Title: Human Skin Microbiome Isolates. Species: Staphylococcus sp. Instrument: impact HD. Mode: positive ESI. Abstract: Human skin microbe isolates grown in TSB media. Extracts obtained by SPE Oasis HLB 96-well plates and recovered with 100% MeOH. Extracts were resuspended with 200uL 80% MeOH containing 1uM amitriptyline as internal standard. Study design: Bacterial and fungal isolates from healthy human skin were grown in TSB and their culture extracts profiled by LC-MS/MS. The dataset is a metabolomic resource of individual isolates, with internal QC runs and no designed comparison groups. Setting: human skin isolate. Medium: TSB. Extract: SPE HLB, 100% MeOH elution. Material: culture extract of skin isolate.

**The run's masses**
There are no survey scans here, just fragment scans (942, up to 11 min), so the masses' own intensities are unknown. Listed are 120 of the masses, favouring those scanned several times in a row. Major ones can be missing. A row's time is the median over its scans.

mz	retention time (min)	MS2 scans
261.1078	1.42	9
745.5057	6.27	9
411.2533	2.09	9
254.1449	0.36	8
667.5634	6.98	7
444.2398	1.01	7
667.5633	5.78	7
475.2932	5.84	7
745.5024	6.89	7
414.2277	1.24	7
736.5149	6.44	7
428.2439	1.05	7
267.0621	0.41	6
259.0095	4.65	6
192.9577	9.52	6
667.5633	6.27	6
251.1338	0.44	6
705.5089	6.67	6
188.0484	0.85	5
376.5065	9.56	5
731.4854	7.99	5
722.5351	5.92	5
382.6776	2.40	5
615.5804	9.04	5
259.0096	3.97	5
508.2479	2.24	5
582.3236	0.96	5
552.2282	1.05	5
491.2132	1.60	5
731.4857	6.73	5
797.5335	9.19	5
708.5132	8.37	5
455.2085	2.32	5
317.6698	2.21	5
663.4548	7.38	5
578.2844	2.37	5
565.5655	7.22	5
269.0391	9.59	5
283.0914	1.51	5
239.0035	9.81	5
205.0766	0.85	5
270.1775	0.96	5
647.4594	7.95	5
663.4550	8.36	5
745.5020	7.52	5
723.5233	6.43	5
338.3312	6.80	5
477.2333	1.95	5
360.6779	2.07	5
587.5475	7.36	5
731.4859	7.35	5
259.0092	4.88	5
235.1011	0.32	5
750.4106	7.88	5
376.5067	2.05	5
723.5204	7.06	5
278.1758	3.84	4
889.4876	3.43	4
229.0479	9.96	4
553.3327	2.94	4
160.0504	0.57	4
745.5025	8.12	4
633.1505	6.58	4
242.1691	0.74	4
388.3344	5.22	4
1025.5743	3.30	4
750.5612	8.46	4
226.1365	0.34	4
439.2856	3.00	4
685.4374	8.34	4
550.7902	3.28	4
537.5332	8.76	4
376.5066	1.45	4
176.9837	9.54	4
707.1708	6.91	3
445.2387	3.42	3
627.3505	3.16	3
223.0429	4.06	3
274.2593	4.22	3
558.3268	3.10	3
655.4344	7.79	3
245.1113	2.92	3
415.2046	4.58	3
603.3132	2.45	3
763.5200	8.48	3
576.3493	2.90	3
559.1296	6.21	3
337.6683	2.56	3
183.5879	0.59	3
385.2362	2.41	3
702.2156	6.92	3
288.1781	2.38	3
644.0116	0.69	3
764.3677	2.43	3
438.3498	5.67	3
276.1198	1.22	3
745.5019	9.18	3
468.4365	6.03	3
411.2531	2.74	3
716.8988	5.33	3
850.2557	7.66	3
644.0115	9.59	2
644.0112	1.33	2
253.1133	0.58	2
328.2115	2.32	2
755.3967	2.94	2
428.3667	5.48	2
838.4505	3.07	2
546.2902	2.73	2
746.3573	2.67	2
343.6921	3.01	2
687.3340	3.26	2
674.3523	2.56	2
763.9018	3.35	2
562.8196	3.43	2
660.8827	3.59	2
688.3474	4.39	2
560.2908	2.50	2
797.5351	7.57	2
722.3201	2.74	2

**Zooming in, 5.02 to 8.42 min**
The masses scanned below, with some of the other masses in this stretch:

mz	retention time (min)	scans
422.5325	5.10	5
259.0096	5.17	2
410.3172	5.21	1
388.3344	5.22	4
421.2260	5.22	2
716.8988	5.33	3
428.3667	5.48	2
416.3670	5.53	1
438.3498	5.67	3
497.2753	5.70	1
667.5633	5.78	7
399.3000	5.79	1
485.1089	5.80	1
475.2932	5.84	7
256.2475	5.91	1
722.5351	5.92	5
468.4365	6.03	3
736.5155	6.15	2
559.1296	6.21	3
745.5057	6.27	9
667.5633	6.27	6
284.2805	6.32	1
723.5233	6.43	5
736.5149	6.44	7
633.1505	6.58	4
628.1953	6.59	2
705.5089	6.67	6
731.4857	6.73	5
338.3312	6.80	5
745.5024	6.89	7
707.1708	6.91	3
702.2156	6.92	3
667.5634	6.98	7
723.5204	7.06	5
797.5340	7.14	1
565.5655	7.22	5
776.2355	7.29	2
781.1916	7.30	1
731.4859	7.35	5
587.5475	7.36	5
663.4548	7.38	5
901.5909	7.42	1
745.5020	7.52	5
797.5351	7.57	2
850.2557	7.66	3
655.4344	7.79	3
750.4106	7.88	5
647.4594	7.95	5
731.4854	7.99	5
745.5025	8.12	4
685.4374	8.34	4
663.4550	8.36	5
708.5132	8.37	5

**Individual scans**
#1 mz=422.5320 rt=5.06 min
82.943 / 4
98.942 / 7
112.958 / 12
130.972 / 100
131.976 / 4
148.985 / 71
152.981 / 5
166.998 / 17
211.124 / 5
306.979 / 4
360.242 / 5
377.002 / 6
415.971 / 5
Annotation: Reads as inorganic or metal-containing ion. (p = 0.80)

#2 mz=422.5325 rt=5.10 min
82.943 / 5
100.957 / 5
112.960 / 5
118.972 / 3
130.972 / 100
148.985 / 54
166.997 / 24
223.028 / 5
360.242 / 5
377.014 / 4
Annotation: Reads as inorganic or metal-containing ion. (p = 0.80)

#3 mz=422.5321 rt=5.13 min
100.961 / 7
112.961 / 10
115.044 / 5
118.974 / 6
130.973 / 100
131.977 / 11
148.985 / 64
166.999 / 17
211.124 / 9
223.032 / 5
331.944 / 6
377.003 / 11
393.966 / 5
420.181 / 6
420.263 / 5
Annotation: Reads as inorganic or metal-containing ion. (p = 0.80)

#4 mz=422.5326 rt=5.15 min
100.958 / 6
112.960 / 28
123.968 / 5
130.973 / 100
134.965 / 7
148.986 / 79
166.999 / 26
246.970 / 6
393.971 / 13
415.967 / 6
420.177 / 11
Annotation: Reads as inorganic or metal-containing ion. (p = 0.80)

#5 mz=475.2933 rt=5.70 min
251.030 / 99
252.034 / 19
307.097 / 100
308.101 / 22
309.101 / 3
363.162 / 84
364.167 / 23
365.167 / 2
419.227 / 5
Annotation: Ion formula probably C26H35N8O+. This ion alone may not settle the call. Some main peaks are unassigned, so the spectrum may be mixed.

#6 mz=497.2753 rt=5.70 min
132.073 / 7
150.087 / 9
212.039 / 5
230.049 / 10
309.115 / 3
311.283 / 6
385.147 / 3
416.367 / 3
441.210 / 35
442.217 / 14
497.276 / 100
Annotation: Ion formula probably C26H34N8NaO+. This scan alone may not settle the call.

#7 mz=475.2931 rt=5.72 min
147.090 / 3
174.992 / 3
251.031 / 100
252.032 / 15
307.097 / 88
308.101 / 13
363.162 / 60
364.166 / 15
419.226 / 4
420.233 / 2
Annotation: Ion formula probably C26H35N8O+. This ion alone may not settle the call. Some main peaks are unassigned, so the spectrum may be mixed.

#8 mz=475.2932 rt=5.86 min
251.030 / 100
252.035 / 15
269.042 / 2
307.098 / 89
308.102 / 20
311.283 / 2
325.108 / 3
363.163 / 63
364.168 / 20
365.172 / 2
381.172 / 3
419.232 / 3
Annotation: Ion formula probably C26H35N8O+. This ion alone may not settle the call. Some main peaks are unassigned, so the spectrum may be mixed.

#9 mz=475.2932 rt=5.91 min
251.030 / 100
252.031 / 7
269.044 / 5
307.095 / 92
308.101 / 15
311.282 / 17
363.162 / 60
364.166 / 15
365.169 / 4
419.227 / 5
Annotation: Ion formula probably C26H35N8O+. This ion alone may not settle the call. Some main peaks are unassigned, so the spectrum may be mixed.

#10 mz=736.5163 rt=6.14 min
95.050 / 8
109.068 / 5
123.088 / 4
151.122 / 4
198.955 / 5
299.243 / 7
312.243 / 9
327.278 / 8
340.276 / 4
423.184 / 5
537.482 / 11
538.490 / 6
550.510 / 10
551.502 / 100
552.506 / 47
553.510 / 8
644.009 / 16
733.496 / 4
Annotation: Lipid: PS 32:0 (C38H74NO10P, [M+H]+). Sum composition; the individual chains are not resolved.

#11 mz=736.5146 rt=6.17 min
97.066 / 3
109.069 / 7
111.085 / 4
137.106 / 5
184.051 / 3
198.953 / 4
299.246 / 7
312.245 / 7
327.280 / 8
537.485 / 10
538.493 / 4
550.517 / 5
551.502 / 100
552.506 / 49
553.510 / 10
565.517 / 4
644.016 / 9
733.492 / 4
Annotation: phosphatidylserine; PS 32:0; C38H74NO10P; [M+H]+. Only the total of carbons and double bonds is known.

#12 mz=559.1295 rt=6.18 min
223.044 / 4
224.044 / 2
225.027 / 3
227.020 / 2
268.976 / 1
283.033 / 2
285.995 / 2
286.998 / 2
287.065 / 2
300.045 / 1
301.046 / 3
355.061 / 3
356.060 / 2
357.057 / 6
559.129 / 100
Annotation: Ion formula probably C26H25ClN6NaO3S+. This scan alone may not settle the call. (p = 0.69).
Chance of each structure for C26H25ClN6O3S [M+Na]+: N#CCCN(C1CCCC1)S(=O)(=O)c1ccc(Nc2ncc3c(n2)-c2ccc(Cl)cc2NC(=O)C3)cc1: 8%; [C-]#[N+]CCN(C1CCCC1)S(=O)(=O)c1ccc(Nc2ncc3c(n2)-c2ccc(Cl)cc2NC(=O)C3)cc1: 3%; something else: 89%

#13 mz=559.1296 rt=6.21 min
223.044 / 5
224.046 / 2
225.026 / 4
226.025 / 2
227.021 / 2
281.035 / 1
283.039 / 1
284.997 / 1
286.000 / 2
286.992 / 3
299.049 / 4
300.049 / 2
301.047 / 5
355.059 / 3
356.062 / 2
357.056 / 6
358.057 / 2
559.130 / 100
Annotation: Ion formula probably C26H25ClN6NaO3S+. This scan alone may not settle the call. (p = 0.69).
Chance of each structure for C26H25ClN6O3S [M+Na]+: N#CCCN(C1CCCC1)S(=O)(=O)c1ccc(Nc2ncc3c(n2)-c2ccc(Cl)cc2NC(=O)C3)cc1: 8%; [C-]#[N+]CCN(C1CCCC1)S(=O)(=O)c1ccc(Nc2ncc3c(n2)-c2ccc(Cl)cc2NC(=O)C3)cc1: 3%; something else: 89%

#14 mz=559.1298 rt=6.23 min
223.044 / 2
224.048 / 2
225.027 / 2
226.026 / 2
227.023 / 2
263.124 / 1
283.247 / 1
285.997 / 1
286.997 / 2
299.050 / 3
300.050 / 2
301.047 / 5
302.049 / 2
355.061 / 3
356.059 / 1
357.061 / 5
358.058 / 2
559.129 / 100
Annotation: Ion formula probably C26H25ClN6NaO3S+. This scan alone may not settle the call. (p = 0.69).
Chance of each structure for C26H25ClN6O3S [M+Na]+: N#CCCN(C1CCCC1)S(=O)(=O)c1ccc(Nc2ncc3c(n2)-c2ccc(Cl)cc2NC(=O)C3)cc1: 8%; [C-]#[N+]CCN(C1CCCC1)S(=O)(=O)c1ccc(Nc2ncc3c(n2)-c2ccc(Cl)cc2NC(=O)C3)cc1: 3%; something else: 89%

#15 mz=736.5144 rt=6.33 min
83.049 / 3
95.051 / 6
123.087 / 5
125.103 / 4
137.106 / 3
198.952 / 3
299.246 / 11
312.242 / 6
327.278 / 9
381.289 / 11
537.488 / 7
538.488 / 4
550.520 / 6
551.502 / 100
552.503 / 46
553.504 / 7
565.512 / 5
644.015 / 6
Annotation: Fragments are those of a phosphatidylserine. Mass fits PS 32:0, C38H74NO10P, as [M+H]+.

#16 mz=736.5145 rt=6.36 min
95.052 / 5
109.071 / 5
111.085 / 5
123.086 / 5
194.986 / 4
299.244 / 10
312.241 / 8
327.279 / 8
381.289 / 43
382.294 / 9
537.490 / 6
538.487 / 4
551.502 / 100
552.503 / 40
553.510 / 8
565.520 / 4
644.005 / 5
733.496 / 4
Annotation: phosphatidylserine; PS 32:0; C38H74NO10P; [M+H]+. Sum composition; the individual chains are not resolved.

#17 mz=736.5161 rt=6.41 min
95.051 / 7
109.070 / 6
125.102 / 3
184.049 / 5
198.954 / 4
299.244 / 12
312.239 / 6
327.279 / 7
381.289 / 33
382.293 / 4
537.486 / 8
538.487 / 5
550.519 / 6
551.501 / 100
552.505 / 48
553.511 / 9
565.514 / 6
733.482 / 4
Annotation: Lipid: PS 32:0 (C38H74NO10P, [M+H]+). Sum composition; the individual chains are not resolved.

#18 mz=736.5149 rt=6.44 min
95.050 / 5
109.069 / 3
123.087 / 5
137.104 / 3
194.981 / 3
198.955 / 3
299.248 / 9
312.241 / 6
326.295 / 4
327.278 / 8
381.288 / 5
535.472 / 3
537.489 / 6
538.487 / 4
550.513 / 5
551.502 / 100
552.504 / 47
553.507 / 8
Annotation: PS 32:0, C38H74NO10P, [M+H]+; phosphatidylserine by its class-specific fragments. Sum composition; the individual chains are not resolved.

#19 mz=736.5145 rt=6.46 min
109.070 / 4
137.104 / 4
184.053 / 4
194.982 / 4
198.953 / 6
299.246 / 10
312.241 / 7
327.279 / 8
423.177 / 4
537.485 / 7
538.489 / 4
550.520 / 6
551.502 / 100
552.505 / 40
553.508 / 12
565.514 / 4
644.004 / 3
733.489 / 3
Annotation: Lipid: PS 32:0 (C38H74NO10P, [M+H]+). Sum composition; the individual chains are not resolved.

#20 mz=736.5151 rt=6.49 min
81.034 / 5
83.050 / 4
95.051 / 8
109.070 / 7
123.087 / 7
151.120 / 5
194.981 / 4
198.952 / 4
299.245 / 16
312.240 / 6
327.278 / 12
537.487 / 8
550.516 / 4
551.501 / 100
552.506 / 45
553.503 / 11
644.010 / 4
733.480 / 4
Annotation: Fragments are those of a phosphatidylserine. Mass fits PS 32:0, C38H74NO10P, as [M+H]+.

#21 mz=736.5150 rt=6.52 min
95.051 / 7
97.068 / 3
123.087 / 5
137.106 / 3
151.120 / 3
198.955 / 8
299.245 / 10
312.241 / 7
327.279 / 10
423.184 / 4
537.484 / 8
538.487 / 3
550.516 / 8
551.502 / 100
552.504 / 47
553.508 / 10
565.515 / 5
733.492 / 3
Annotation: Fragments are those of a phosphatidylserine. Mass fits PS 32:0, C38H74NO10P, as [M+H]+. Only the total of carbons and double bonds is known.

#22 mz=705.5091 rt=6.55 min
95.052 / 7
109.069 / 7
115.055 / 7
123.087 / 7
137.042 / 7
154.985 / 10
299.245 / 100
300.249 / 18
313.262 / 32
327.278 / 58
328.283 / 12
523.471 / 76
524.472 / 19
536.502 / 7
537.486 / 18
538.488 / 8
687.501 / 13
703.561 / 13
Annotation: Small ions: 115.055 C9H7+. Formula: undetermined. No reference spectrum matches.

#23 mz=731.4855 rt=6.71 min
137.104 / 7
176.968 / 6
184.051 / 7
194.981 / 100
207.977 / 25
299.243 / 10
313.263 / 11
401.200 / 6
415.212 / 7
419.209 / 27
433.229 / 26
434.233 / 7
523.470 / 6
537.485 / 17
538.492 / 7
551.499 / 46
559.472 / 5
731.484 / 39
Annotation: Ion formula probably C37H73NaO10P+.

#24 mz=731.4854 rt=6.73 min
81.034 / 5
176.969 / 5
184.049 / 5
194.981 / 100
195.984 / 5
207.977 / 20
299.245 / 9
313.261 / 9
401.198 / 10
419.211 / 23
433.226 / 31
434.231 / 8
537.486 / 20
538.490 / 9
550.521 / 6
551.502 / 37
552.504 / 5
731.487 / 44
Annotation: Ion formula probably C37H73NaO10P+.

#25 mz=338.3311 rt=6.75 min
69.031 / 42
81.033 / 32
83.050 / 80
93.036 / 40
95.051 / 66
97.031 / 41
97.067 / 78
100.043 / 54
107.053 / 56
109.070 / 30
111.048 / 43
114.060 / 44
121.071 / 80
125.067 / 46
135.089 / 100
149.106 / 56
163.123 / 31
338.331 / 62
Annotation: Formula: undetermined. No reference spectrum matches.

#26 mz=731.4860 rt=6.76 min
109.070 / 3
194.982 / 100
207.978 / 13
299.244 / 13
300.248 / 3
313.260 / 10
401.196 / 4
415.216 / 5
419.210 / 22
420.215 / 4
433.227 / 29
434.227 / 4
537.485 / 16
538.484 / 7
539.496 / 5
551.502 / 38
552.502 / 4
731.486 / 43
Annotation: Ion formula probably C37H73NaO10P+.

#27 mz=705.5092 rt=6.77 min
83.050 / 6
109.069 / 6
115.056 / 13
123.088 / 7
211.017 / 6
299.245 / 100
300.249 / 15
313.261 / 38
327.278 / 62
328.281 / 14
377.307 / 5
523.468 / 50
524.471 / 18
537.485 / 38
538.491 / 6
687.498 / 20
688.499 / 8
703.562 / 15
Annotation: Losses from the precursor: H2O to 687.498. Small ions: 83.050 C5H7O+. Formula: undetermined. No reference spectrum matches.

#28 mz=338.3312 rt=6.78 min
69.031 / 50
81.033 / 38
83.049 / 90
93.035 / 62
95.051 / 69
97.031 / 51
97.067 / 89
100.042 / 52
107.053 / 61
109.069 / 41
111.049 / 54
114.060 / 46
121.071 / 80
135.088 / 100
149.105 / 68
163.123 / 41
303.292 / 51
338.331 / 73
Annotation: Small ions: 83.049 C5H7O+, 81.033 C5H5O+. Formula: undetermined. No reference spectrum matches.

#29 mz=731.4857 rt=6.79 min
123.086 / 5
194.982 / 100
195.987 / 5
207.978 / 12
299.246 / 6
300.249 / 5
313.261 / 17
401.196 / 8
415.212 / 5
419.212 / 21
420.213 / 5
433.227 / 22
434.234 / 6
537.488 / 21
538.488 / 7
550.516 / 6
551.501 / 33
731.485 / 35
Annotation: Ion formula probably C37H73NaO10P+.

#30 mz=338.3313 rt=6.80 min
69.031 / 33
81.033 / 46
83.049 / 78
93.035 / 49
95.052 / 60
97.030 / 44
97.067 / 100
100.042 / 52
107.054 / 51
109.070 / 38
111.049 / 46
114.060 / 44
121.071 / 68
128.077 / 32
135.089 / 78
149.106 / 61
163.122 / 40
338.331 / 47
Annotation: Small ions: 83.049 C5H7O+, 81.033 C5H5O+. Formula: undetermined. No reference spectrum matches.

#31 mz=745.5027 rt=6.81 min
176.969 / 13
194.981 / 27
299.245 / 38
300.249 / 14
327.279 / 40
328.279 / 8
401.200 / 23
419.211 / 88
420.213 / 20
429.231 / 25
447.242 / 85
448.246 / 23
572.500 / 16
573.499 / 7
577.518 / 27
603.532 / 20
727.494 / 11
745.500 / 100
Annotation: Ion formula probably C38H75NaO10P+. This ion alone may not settle the call.

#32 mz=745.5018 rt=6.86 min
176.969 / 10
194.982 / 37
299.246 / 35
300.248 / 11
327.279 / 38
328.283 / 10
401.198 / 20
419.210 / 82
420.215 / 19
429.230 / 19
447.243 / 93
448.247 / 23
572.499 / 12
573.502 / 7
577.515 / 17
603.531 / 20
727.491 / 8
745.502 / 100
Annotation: Ion formula probably C38H75NaO10P+. This ion alone may not settle the call.

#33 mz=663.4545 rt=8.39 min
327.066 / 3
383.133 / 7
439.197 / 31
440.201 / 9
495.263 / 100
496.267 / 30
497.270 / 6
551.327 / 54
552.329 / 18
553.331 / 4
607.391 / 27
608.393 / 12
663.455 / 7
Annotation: [M+H]+ of Tris(2,4-di-tert-butylphenyl)phosphate (C42H63O4P); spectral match. CC(C)(C)c1ccc(OP(=O)(Oc2ccc(C(C)(C)C)cc2C(C)(C)C)Oc2ccc(C(C)(C)C)cc2C(C)(C)C)c(C(C)(C)C)c1 No standard was run, so an isomer is possible. Class: Organic acids and derivatives / Organic phosphoric acids and derivatives.

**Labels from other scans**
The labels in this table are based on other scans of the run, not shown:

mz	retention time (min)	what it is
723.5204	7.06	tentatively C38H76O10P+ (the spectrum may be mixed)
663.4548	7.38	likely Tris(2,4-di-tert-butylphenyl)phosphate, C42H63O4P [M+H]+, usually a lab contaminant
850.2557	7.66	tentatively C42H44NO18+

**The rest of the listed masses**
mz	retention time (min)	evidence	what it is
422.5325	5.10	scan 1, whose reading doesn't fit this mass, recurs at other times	unknown (perhaps background, or a peak's tail)
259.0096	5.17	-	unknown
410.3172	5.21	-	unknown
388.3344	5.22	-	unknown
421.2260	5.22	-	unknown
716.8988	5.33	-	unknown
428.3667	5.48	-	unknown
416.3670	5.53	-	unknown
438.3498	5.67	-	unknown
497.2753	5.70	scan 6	tentatively C26H34N8NaO+
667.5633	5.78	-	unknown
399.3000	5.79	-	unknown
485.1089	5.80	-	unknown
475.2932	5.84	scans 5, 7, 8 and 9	tentatively C26H35N8O+ (the spectrum may be mixed)
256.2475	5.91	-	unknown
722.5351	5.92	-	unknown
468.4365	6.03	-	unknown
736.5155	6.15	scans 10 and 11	PS 32:0, C38H74NO10P [M+H]+
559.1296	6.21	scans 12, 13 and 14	tentatively C26H25ClN6NaO3S+
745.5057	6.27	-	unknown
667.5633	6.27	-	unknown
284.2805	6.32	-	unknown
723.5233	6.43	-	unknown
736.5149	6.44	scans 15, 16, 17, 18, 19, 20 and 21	PS 32:0, C38H74NO10P [M+H]+
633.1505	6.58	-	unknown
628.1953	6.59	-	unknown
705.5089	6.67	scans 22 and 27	unknown
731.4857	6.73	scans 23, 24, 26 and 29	tentatively C37H73NaO10P+
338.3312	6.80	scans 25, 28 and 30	unknown
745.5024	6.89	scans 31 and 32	tentatively C38H75NaO10P+
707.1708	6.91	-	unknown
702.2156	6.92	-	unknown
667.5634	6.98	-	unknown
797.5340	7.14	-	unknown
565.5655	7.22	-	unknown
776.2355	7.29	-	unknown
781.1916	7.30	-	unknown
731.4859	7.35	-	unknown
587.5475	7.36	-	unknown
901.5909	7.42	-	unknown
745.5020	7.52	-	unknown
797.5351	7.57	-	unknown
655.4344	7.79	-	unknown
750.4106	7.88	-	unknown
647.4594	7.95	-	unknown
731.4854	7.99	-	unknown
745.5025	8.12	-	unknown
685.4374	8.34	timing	probably [M+Na]+ of the molecule that gives 663.4550 (putatively Tris(2,4-di-tert-butylphenyl)phosphate), usually a lab contaminant
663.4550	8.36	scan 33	putatively Tris(2,4-di-tert-butylphenyl)phosphate, C42H63O4P [M+H]+, usually a lab contaminant
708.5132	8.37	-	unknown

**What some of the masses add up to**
- At 8.36 min, 2 masses probably come from one molecule, putatively Tris(2,4-di-tert-butylphenyl)phosphate (C42H63O4P), usually a lab contaminant: 663.4550 [M+H]+ and 685.4374 [M+Na]+.